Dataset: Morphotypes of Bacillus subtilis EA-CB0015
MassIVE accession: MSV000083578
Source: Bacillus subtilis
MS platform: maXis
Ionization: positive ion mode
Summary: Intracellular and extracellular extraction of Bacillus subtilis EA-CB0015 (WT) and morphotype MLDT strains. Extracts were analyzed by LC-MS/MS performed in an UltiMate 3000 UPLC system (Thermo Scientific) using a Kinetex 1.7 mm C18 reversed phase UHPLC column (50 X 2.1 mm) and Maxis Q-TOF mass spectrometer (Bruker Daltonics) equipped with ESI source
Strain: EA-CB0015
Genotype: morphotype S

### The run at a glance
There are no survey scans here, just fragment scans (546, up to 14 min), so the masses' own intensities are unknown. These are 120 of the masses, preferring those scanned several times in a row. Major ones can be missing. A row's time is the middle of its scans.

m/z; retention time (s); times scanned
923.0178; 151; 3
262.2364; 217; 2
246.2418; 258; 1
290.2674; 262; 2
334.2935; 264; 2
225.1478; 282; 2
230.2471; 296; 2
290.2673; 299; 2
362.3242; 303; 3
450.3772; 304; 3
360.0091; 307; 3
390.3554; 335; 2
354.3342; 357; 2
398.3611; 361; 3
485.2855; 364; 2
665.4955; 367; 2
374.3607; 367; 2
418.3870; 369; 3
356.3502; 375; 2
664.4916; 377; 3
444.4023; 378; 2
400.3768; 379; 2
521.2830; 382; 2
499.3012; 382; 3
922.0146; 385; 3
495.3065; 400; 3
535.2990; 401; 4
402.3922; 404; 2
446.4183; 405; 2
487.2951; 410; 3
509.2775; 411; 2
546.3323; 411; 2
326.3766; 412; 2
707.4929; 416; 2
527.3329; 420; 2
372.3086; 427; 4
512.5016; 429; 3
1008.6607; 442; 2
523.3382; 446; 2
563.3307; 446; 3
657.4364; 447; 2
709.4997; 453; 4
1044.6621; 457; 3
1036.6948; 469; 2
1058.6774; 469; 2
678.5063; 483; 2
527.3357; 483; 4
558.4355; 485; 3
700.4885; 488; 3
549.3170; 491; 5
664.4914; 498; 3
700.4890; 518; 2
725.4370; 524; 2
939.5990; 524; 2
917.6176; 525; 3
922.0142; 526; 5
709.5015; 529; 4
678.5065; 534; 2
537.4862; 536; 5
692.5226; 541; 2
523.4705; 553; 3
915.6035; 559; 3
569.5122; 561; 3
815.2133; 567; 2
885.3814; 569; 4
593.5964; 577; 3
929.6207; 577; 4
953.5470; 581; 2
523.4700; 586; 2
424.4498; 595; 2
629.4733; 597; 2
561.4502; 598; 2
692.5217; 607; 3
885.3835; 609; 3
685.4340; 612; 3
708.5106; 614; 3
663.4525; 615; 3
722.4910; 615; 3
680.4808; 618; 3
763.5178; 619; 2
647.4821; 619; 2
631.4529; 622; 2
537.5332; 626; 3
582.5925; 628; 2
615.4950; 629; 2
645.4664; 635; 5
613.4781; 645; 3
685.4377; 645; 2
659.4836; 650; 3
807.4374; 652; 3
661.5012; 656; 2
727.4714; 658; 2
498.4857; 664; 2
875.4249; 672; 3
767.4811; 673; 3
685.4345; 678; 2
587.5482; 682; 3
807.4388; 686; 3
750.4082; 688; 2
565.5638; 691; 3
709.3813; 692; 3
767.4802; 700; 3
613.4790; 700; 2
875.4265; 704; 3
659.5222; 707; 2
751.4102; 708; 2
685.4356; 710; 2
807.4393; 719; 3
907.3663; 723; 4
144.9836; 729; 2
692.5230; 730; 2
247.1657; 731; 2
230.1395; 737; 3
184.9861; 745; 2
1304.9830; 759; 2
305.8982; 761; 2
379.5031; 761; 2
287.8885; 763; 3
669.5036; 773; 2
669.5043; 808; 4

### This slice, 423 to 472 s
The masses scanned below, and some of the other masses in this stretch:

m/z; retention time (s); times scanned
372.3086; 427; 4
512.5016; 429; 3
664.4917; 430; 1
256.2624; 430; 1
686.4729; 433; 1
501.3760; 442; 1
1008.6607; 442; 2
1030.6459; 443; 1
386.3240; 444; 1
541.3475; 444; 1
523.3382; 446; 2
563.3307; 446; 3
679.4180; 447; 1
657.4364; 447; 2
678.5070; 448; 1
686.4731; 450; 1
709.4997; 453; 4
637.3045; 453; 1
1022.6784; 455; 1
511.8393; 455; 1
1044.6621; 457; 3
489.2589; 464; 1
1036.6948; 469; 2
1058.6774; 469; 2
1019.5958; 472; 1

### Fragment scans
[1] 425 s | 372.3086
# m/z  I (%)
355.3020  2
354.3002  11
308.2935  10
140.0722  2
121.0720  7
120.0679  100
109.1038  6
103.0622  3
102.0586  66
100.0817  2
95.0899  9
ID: Ion formula C21H42NO4+; adduct and structure open. A better scan would help confirm this. Much of the strong signal is not assigned to this ion.

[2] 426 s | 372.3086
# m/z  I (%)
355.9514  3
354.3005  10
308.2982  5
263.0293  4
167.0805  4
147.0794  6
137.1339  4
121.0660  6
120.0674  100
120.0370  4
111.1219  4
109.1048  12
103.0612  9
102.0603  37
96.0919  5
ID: Ion formula C21H42NO4+; adduct and structure open. A better scan would help confirm this. Much of the strong signal is not assigned to this ion.

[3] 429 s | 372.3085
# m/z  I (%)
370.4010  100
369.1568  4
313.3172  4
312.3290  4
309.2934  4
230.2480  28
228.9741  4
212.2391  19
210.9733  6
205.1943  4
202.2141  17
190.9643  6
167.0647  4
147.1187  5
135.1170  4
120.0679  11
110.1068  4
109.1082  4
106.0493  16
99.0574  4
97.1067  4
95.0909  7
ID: Best ion formula, uncertain: C21H42NO4+. Much of the strong signal is not assigned to this ion.

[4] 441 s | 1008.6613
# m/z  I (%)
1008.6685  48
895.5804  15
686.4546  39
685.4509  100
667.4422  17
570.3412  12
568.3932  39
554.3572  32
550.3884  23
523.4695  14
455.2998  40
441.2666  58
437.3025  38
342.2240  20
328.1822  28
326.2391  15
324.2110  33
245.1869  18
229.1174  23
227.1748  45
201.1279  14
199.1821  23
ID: Likely Surfactin A, CC(C)CCCCCCCC1CC(=O)NC(CCC(=O)O)C(=O)NC(CC(C)C)C(=O)NC(CC(C)C)C(=O)NC(C(C)C)C(=O)NC(CC(=O)O)C(=O)NC(CC(C)C)C(=O)NC(CC(C)C)C(=O)O1 or a close isomer (C51H89N7O13, [M+H]+). Likely class: Peptidomimetics.
Assigned peaks:
- 1008.6685 C51H90N7O13+ (precursor)
- 326.2391 C12H32N5O5+
- 324.2110 C13H30N3O6+
- 245.1869 C12H25N2O3+
- 201.1279 C14H17O+
- 199.1821 C11H23N2O+
Ranked candidates for C51H89N7O13 [M+H]+:
- Surfactin A, CC(C)CCCCCCCC1CC(=O)NC(CCC(=O)O)C(=O)NC(CC(C)C)C(=O)NC(CC(C)C)C(=O)NC(C(C)C)C(=O)NC(CC(=O)O)C(=O)NC(CC(C)C)C(=O)NC(CC(C)C)C(=O)O1, p=0.13
- CCC(C)CCCCCCC1CC(=O)NC(CCC(=O)O)C(=O)NC(CC(C)C)C(=O)NC(CC(C)C)C(=O)NC(C(C)C)C(=O)NC(CC(=O)O)C(=O)NC(CC(C)C)C(=O)NC(CC(C)C)C(=O)O1, p=0.07
- CCC(C)C1NC(=O)C(CC(C)C)NC(=O)C(CC(=O)O)NC(=O)C(C(C)C)NC(=O)C(CC(C)C)NC(=O)C(CC(C)C)NC(=O)C(CCC(=O)O)NC(=O)CC(CCCCCCCC(C)C)OC1=O, p=0.05
- something else, p=0.75

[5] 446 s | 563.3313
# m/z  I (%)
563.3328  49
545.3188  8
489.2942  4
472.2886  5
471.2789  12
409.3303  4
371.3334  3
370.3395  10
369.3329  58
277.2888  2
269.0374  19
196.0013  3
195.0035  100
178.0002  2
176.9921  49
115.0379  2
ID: Tentatively the lipid LPG 20:0 (C26H53O9P, [M+Na]+).
Assigned peaks:
- 563.3328 C26H53NaO9P+ (precursor)
- 545.3188 C26H51NaO8P+ (H2O lost)
- 195.0035 C3H9NaO6P+
- 176.9921 C3H7NaO5P+

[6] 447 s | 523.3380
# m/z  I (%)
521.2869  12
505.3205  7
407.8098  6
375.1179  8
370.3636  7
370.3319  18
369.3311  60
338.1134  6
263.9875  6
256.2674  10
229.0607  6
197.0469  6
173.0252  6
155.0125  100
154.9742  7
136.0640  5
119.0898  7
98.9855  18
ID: Probably LPG 20:0, C26H53O9P, as [M+H-H2O]+.
Assigned peaks:
- 154.9742 C2H4O6P+
- 98.9855 H4O4P+

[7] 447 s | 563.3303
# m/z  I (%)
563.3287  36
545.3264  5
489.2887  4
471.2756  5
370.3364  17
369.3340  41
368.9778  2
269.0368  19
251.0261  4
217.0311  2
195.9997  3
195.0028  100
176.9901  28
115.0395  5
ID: Tentatively the lipid LPG 20:0 (C26H53O9P, [M+Na]+).
Assigned peaks:
- 563.3287 C26H53NaO9P+ (precursor)
- 545.3264 C26H51NaO8P+ (H2O lost)
- 471.2756 C21H44O9P+ (C5H9Na lost)
- 369.3340 C23H45O3+
- 195.0028 C3H9NaO6P+
- 115.0395 C5H7O3+

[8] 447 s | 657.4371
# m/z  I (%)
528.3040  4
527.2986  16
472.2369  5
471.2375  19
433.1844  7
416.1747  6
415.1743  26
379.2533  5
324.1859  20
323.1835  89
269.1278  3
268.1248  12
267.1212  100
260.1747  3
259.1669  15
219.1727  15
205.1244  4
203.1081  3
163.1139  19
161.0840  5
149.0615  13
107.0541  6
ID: Tentatively CC(C)(C)c1cc(CCC(=O)OCC(CO)(CO)COC(=O)CCc2cc(C(C)(C)C)c(O)c(C(C)(C)C)c2)cc(C(C)(C)C)c1O (C39H60O8, [M+H]+). Likely class: Benzene and substituted derivatives.
Assigned peaks:
- 527.2986 C31H43O7+
- 471.2375 C27H35O7+
- 433.1844 C23H29O8+
- 415.1743 C23H27O7+
- 323.1835 C18H27O5+
- 267.1212 C14H19O5+
- 149.0615 C9H9O2+
Ranked candidates for C39H60O8 [M+H]+:
- CC(C)(C)c1cc(CCC(=O)OCC(CO)(CO)COC(=O)CCc2cc(C(C)(C)C)c(O)c(C(C)(C)C)c2)cc(C(C)(C)C)c1O, p=0.65
- CC(C)(C)c1cc(CCC(=O)OCC(C)(COC(=O)CCc2cc(C(C)(C)C)c(O)c(C(C)(C)C)c2)C(O)O)cc(C(C)(C)C)c1O, p=0.07
- something else, p=0.28

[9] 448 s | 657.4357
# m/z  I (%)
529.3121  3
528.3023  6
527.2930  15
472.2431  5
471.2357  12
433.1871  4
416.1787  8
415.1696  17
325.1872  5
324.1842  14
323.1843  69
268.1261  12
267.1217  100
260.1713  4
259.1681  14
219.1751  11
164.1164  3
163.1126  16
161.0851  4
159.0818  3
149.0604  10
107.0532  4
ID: Tentatively CC(C)(C)c1cc(CCC(=O)OCC(CO)(CO)COC(=O)CCc2cc(C(C)(C)C)c(O)c(C(C)(C)C)c2)cc(C(C)(C)C)c1O (C39H60O8, [M+H]+). Likely class: Benzene and substituted derivatives.
Assigned peaks:
- 471.2357 C27H35O7+
- 433.1871 C23H29O8+
- 323.1843 C18H27O5+
- 267.1217 C14H19O5+
- 259.1681 C17H23O2+
- 219.1751 C15H23O+
- 163.1126 C11H15O+
- 149.0604 C9H9O2+
Ranked candidates for C39H60O8 [M+H]+:
- CC(C)(C)c1cc(CCC(=O)OCC(CO)(CO)COC(=O)CCc2cc(C(C)(C)C)c(O)c(C(C)(C)C)c2)cc(C(C)(C)C)c1O, p=0.63
- CC(C)(C)c1cc(CCC(=O)OCC(C)(COC(=O)CCc2cc(C(C)(C)C)c(O)c(C(C)(C)C)c2)C(O)O)cc(C(C)(C)C)c1O, p=0.07
- something else, p=0.30

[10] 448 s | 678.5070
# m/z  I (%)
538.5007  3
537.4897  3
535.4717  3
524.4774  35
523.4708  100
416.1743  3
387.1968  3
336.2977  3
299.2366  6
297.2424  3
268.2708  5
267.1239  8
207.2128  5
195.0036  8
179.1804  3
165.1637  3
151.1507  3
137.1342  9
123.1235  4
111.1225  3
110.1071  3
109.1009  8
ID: Best ion formula, uncertain: C36H73NO8P+. Likely class: Glycerophospholipids.
Assigned peaks:
- 523.4708 C33H63O4+
- 299.2366 C21H31O+
- 267.1239 C14H19O5+
- 207.2128 C15H27+
- 137.1342 C10H17+
- 109.1009 C8H13+

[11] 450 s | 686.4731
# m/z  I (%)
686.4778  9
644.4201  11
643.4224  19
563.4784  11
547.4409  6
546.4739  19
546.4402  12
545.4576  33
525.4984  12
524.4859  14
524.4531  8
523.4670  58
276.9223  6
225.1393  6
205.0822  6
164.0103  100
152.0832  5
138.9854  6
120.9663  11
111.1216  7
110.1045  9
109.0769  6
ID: Probably PE 30:0, C35H70NO8P, as [M+Na]+.
Assigned peaks:
- 686.4778 C35H70NNaO8P+ (precursor)
- 563.4784 C32H68O5P+
- 545.4576 C33H62NaO4+

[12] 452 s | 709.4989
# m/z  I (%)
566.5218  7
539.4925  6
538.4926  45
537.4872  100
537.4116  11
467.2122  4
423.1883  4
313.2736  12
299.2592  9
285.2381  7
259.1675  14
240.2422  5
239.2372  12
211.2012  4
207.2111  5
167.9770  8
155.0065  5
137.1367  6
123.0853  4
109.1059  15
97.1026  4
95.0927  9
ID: Likely formula C37H73O10P ([M+H]+, ion C37H74O10P+). Likely class: Glycerophospholipids.
Assigned peaks:
- 537.4872 C34H65O4+
- 313.2736 C19H37O3+
- 299.2592 C18H35O3+
- 239.2372 C16H31O+
- 207.2111 C15H27+
- 97.1026 C7H13+

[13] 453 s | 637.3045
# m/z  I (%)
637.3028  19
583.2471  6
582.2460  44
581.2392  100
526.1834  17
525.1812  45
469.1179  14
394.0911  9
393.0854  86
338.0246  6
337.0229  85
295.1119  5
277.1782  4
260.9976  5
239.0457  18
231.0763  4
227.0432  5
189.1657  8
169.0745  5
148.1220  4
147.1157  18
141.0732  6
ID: Best ion formula, uncertain: C33H51O8P2+.
Assigned peaks:
- 637.3028 C33H51O8P2+ (precursor)
- 581.2392 C29H43O8P2+ (C4H8 lost)
- 525.1812 C25H35O8P2+
- 469.1179 C21H27O8P2+
- 393.0854 C15H23O8P2+
- 189.1657 C14H21+
Ranked candidates for C33H50O8P2 [M+H]+:
- CC(C)(C)c1ccc(OP2(=O)OCC3(CO2)COP(=O)(Oc2ccc(C(C)(C)C)cc2C(C)(C)C)OC3)c(C(C)(C)C)c1, p=0.47
- something else, p=0.53

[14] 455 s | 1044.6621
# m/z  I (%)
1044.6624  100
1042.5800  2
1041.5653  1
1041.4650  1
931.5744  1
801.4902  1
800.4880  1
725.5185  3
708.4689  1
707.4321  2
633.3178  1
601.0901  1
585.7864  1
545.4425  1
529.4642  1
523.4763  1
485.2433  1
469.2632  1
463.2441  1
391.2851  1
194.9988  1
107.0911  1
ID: Likely Surfactin B, CC(C)CCCCCCCCC1CC(=O)NC(CCC(=O)O)C(=O)NC(CC(C)C)C(=O)NC(CC(C)C)C(=O)NC(C(C)C)C(=O)NC(CC(=O)O)C(=O)NC(CC(C)C)C(=O)NC(CC(C)C)C(=O)O1 or a close isomer (C52H91N7O13, [M+Na]+). A better scan would help confirm this.
Ranked candidates for C52H91N7O13 [M+Na]+:
- Surfactin B, CC(C)CCCCCCCCC1CC(=O)NC(CCC(=O)O)C(=O)NC(CC(C)C)C(=O)NC(CC(C)C)C(=O)NC(C(C)C)C(=O)NC(CC(=O)O)C(=O)NC(CC(C)C)C(=O)NC(CC(C)C)C(=O)O1, p=0.36
- Surfactin, CCCCCCCCCCCC1CC(=O)NC(CCC(=O)O)C(=O)NC(CC(C)C)C(=O)NC(CC(C)C)C(=O)NC(C(C)C)C(=O)NC(CC(=O)O)C(=O)NC(CC(C)C)C(=O)NC(CC(C)C)C(=O)O1, p=0.05
- something else, p=0.59

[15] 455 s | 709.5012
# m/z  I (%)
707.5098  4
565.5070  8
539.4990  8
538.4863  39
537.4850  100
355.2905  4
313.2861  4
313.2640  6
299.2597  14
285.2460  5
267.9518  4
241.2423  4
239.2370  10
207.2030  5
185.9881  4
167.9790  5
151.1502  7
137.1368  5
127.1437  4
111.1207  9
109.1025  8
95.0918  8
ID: Likely formula C37H73O10P ([M+H]+, ion C37H74O10P+). Likely class: Glycerophospholipids.
Assigned peaks:
- 299.2597 C18H35O3+
- 239.2370 C16H31O+
- 109.1025 C8H13+

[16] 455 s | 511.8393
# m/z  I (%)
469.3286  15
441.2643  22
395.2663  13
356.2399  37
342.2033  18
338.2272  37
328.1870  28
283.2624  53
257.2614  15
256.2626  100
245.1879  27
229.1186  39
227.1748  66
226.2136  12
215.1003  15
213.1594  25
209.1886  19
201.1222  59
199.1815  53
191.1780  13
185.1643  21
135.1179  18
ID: Small ions: 135.1179 C10H15+. No formula scored well. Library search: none.

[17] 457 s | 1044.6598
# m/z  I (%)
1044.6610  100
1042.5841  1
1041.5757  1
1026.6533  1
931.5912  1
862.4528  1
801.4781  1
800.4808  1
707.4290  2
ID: Likely Surfactin B, CC(C)CCCCCCCCC1CC(=O)NC(CCC(=O)O)C(=O)NC(CC(C)C)C(=O)NC(CC(C)C)C(=O)NC(C(C)C)C(=O)NC(CC(=O)O)C(=O)NC(CC(C)C)C(=O)NC(CC(C)C)C(=O)O1 or a close isomer (C52H91N7O13, [M+Na]+). A better scan would help confirm this.
Assigned peaks:
- 1044.6610 C52H91N7NaO13+ (precursor)
- 1026.6533 C52H89N7NaO12+ (H2O lost)
- 862.4528 C39H65N7NaO13+
Ranked candidates for C52H91N7O13 [M+Na]+:
- Surfactin B, CC(C)CCCCCCCCC1CC(=O)NC(CCC(=O)O)C(=O)NC(CC(C)C)C(=O)NC(CC(C)C)C(=O)NC(C(C)C)C(=O)NC(CC(=O)O)C(=O)NC(CC(C)C)C(=O)NC(CC(C)C)C(=O)O1, p=0.36
- Surfactin, CCCCCCCCCCCC1CC(=O)NC(CCC(=O)O)C(=O)NC(CC(C)C)C(=O)NC(CC(C)C)C(=O)NC(C(C)C)C(=O)NC(CC(=O)O)C(=O)NC(CC(C)C)C(=O)NC(CC(C)C)C(=O)O1, p=0.05
- something else, p=0.59

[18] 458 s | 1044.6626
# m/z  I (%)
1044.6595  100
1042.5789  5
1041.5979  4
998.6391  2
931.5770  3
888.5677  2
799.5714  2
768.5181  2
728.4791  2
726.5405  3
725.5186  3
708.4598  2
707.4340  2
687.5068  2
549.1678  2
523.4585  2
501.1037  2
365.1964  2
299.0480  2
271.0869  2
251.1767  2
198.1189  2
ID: Best ion formula, uncertain: C52H91N7NaO13+. A better scan would help confirm this.

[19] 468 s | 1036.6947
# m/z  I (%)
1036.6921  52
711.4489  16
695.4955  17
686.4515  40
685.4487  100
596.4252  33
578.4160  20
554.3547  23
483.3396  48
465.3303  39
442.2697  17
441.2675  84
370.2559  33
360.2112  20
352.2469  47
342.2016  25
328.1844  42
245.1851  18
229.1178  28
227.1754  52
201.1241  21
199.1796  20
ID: Likely formula C53H93N7O13 ([M+H]+, ion C53H94N7O13+).
Assigned peaks:
- 1036.6921 C53H94N7O13+ (precursor)
- 229.1178 C10H17N2O4+
- 227.1754 C12H23N2O2+
- 201.1241 C9H17N2O3+
Ranked candidates for C53H93N7O13 [M+H]+:
- Surfactin C, CC(C)CCCCCCCCCC1CC(O)=NC(CCC(=O)O)C(O)=NC(CC(C)C)C(O)=NC(CC(C)C)C(O)=NC(C(C)C)C(O)=NC(CC(=O)O)C(O)=NC(CC(C)C)C(O)=NC(CC(C)C)C(=O)O1, p=0.11
- CCCCCCCCCCCCC1CC(=O)NC(CCC(=O)O)C(=O)NC(CC(C)C)C(=O)NC(CC(C)C)C(=O)NC(C(C)C)C(=O)NC(CC(=O)O)C(=O)NC(CC(C)C)C(=O)NC(CC(C)C)C(=O)O1, p=0.11
- CCC(C)CCCCCCCCC1CC(O)=NC(CCC(=O)O)C(O)=NC(CC(C)C)C(O)=NC(CC(C)C)C(O)=NC(C(C)C)C(O)=NC(CC(=O)O)C(O)=NC(CC(C)C)C(O)=NC(CC(C)C)C(=O)O1, p=0.06
- CC(C)CCCCCCCCCCC1OC(=O)C(CC(C)C)NC(=O)C(CC(C)C)NC(=O)C(CC(=O)O)NC(=O)C(C(C)C)NC(=O)C(CC(C)C)NC(=O)C(CC(C)C)NC(=O)C(CCC(=O)O)NC1=O, p=0.04
- something else, p=0.68

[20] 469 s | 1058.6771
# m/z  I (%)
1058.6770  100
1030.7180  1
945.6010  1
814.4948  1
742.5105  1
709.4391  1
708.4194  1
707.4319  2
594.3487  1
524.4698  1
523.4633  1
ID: Elutes with scan 19, and the two masses fit one molecule, C53H93N7O13, as [M+H]+ there and [M+Na]+ here. Likely Surfactin C, CC(C)CCCCCCCCCC1CC(O)=NC(CCC(=O)O)C(O)=NC(CC(C)C)C(O)=NC(CC(C)C)C(O)=NC(C(C)C)C(O)=NC(CC(=O)O)C(O)=NC(CC(C)C)C(O)=NC(CC(C)C)C(=O)O1 or a close isomer (C53H93N7O13, [M+Na]+). Likely class: Peptidomimetics.

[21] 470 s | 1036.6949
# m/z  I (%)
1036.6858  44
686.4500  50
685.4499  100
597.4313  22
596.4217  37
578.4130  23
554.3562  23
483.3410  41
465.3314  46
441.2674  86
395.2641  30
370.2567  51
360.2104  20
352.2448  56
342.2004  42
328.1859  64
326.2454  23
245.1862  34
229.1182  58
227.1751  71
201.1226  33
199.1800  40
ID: Elutes with scan 20, and the two masses fit one molecule, C53H93N7O13, as [M+Na]+ there and [M+H]+ here. That would make the ion C53H94N7O13+.
Assigned peaks:
- 1036.6858 C53H94N7O13+ (precursor)
- 326.2454 C17H32N3O3+
- 245.1862 C12H25N2O3+
- 227.1751 C12H23N2O2+
- 199.1800 C11H23N2O+
Ranked candidates for C53H93N7O13 [M+H]+:
- Surfactin C, CC(C)CCCCCCCCCC1CC(O)=NC(CCC(=O)O)C(O)=NC(CC(C)C)C(O)=NC(CC(C)C)C(O)=NC(C(C)C)C(O)=NC(CC(=O)O)C(O)=NC(CC(C)C)C(O)=NC(CC(C)C)C(=O)O1, p=0.11
- CCCCCCCCCCCCC1CC(=O)NC(CCC(=O)O)C(=O)NC(CC(C)C)C(=O)NC(CC(C)C)C(=O)NC(C(C)C)C(=O)NC(CC(=O)O)C(=O)NC(CC(C)C)C(=O)NC(CC(C)C)C(=O)O1, p=0.11
- CCC(C)CCCCCCCCC1CC(O)=NC(CCC(=O)O)C(O)=NC(CC(C)C)C(O)=NC(CC(C)C)C(O)=NC(C(C)C)C(O)=NC(CC(=O)O)C(O)=NC(CC(C)C)C(O)=NC(CC(C)C)C(=O)O1, p=0.06
- CC(C)CCCCCCCCCCC1OC(=O)C(CC(C)C)NC(=O)C(CC(C)C)NC(=O)C(CC(=O)O)NC(=O)C(C(C)C)NC(=O)C(CC(C)C)NC(=O)C(CC(C)C)NC(=O)C(CCC(=O)O)NC1=O, p=0.04
- something else, p=0.68

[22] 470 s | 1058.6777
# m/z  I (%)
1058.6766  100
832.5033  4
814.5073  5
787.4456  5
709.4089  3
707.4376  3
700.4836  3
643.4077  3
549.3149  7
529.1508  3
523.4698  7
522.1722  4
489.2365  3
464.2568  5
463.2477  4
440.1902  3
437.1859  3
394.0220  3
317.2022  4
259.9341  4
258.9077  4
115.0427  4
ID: Comes out with scan 19, and the two masses fit one molecule, C53H93N7O13, as [M+H]+ there and [M+Na]+ here. That would make the ion C53H93N7NaO13+.

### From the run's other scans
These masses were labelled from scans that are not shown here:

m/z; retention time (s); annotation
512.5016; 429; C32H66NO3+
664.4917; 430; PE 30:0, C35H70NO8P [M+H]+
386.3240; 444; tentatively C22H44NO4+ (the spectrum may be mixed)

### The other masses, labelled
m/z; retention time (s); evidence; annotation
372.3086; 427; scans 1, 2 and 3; probably C21H42NO4+ (the spectrum may be mixed)
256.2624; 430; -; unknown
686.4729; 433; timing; probably [M+Na]+ of the molecule that gives 664.4917 (PE 30:0)
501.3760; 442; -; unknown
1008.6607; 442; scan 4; likely Surfactin A or an isomer, C51H89N7O13 [M+H]+
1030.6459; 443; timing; probably [M+Na]+ of the molecule that gives 1008.6607 (likely Surfactin A or an isomer)
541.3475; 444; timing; probably [M+H]+ of the molecule that gives 523.3382 (likely LPG 20:0)
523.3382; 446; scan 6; likely LPG 20:0, C26H53O9P [M+H-H2O]+
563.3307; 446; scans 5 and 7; tentatively LPG 20:0, C26H53O9P [M+Na]+
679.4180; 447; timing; probably [M+Na]+ of the molecule that gives 657.4364 (C39H60O8), usually a lab contaminant
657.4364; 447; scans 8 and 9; tentatively CC(C)(C)c1cc(CCC(=O)OCC(CO)(CO)COC(=O)CCc2cc(C(C)(C)C)c(O)c(C(C)(C)C)c2)cc(C(C)(C)C)c1O, C39H60O8 [M+H]+, usually a lab contaminant
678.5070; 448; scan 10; tentatively C36H73NO8P+
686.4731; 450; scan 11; likely PE 30:0, C35H70NO8P [M+Na]+
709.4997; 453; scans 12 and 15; probably C37H73O10P [M+H]+
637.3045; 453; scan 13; tentatively C33H51O8P2+
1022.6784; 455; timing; probably [M+H]+ of the molecule that gives 1044.6621 (likely Surfactin B or an isomer)
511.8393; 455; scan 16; unknown
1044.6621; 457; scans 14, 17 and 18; likely Surfactin B or an isomer, C52H91N7O13 [M+Na]+
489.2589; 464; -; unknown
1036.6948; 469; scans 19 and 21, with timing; probably [M+H]+ of the molecule that gives 1058.6774 (likely Surfactin C or an isomer)
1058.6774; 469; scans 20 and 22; likely Surfactin C or an isomer, C53H93N7O13 [M+Na]+
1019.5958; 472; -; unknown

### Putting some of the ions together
- At 430 s, 2 masses probably come from one molecule, PE 30:0 (C35H70NO8P): 664.4917 [M+H]+ and 686.4729 [M+Na]+.
- At 442 s, 2 masses probably come from one molecule, likely Surfactin A or an isomer (C51H89N7O13): 1008.6607 [M+H]+ and 1030.6459 [M+Na]+.
- At 446 s, 2 masses probably come from one molecule, likely LPG 20:0 (C26H53O9P): 523.3382 [M+H-H2O]+ and 541.3475 [M+H]+.
- At 447 s, 2 masses probably come from one molecule, tentatively CC(C)(C)c1cc(CCC(=O)OCC(CO)(CO)COC(=O)CCc2cc(C(C)(C)C)c(O)c(C(C)(C)C)c2)cc(C(C)(C)C)c1O (C39H60O8), usually a lab contaminant: 657.4364 [M+H]+ and 679.4180 [M+Na]+.
- At 457 s, 2 masses probably come from one molecule, likely Surfactin B or an isomer (C52H91N7O13): 1044.6621 [M+Na]+ and 1022.6784 [M+H]+.
- At 469 s, 2 masses probably come from one molecule, likely Surfactin C or an isomer (C53H93N7O13): 1058.6774 [M+Na]+ and 1036.6948 [M+H]+.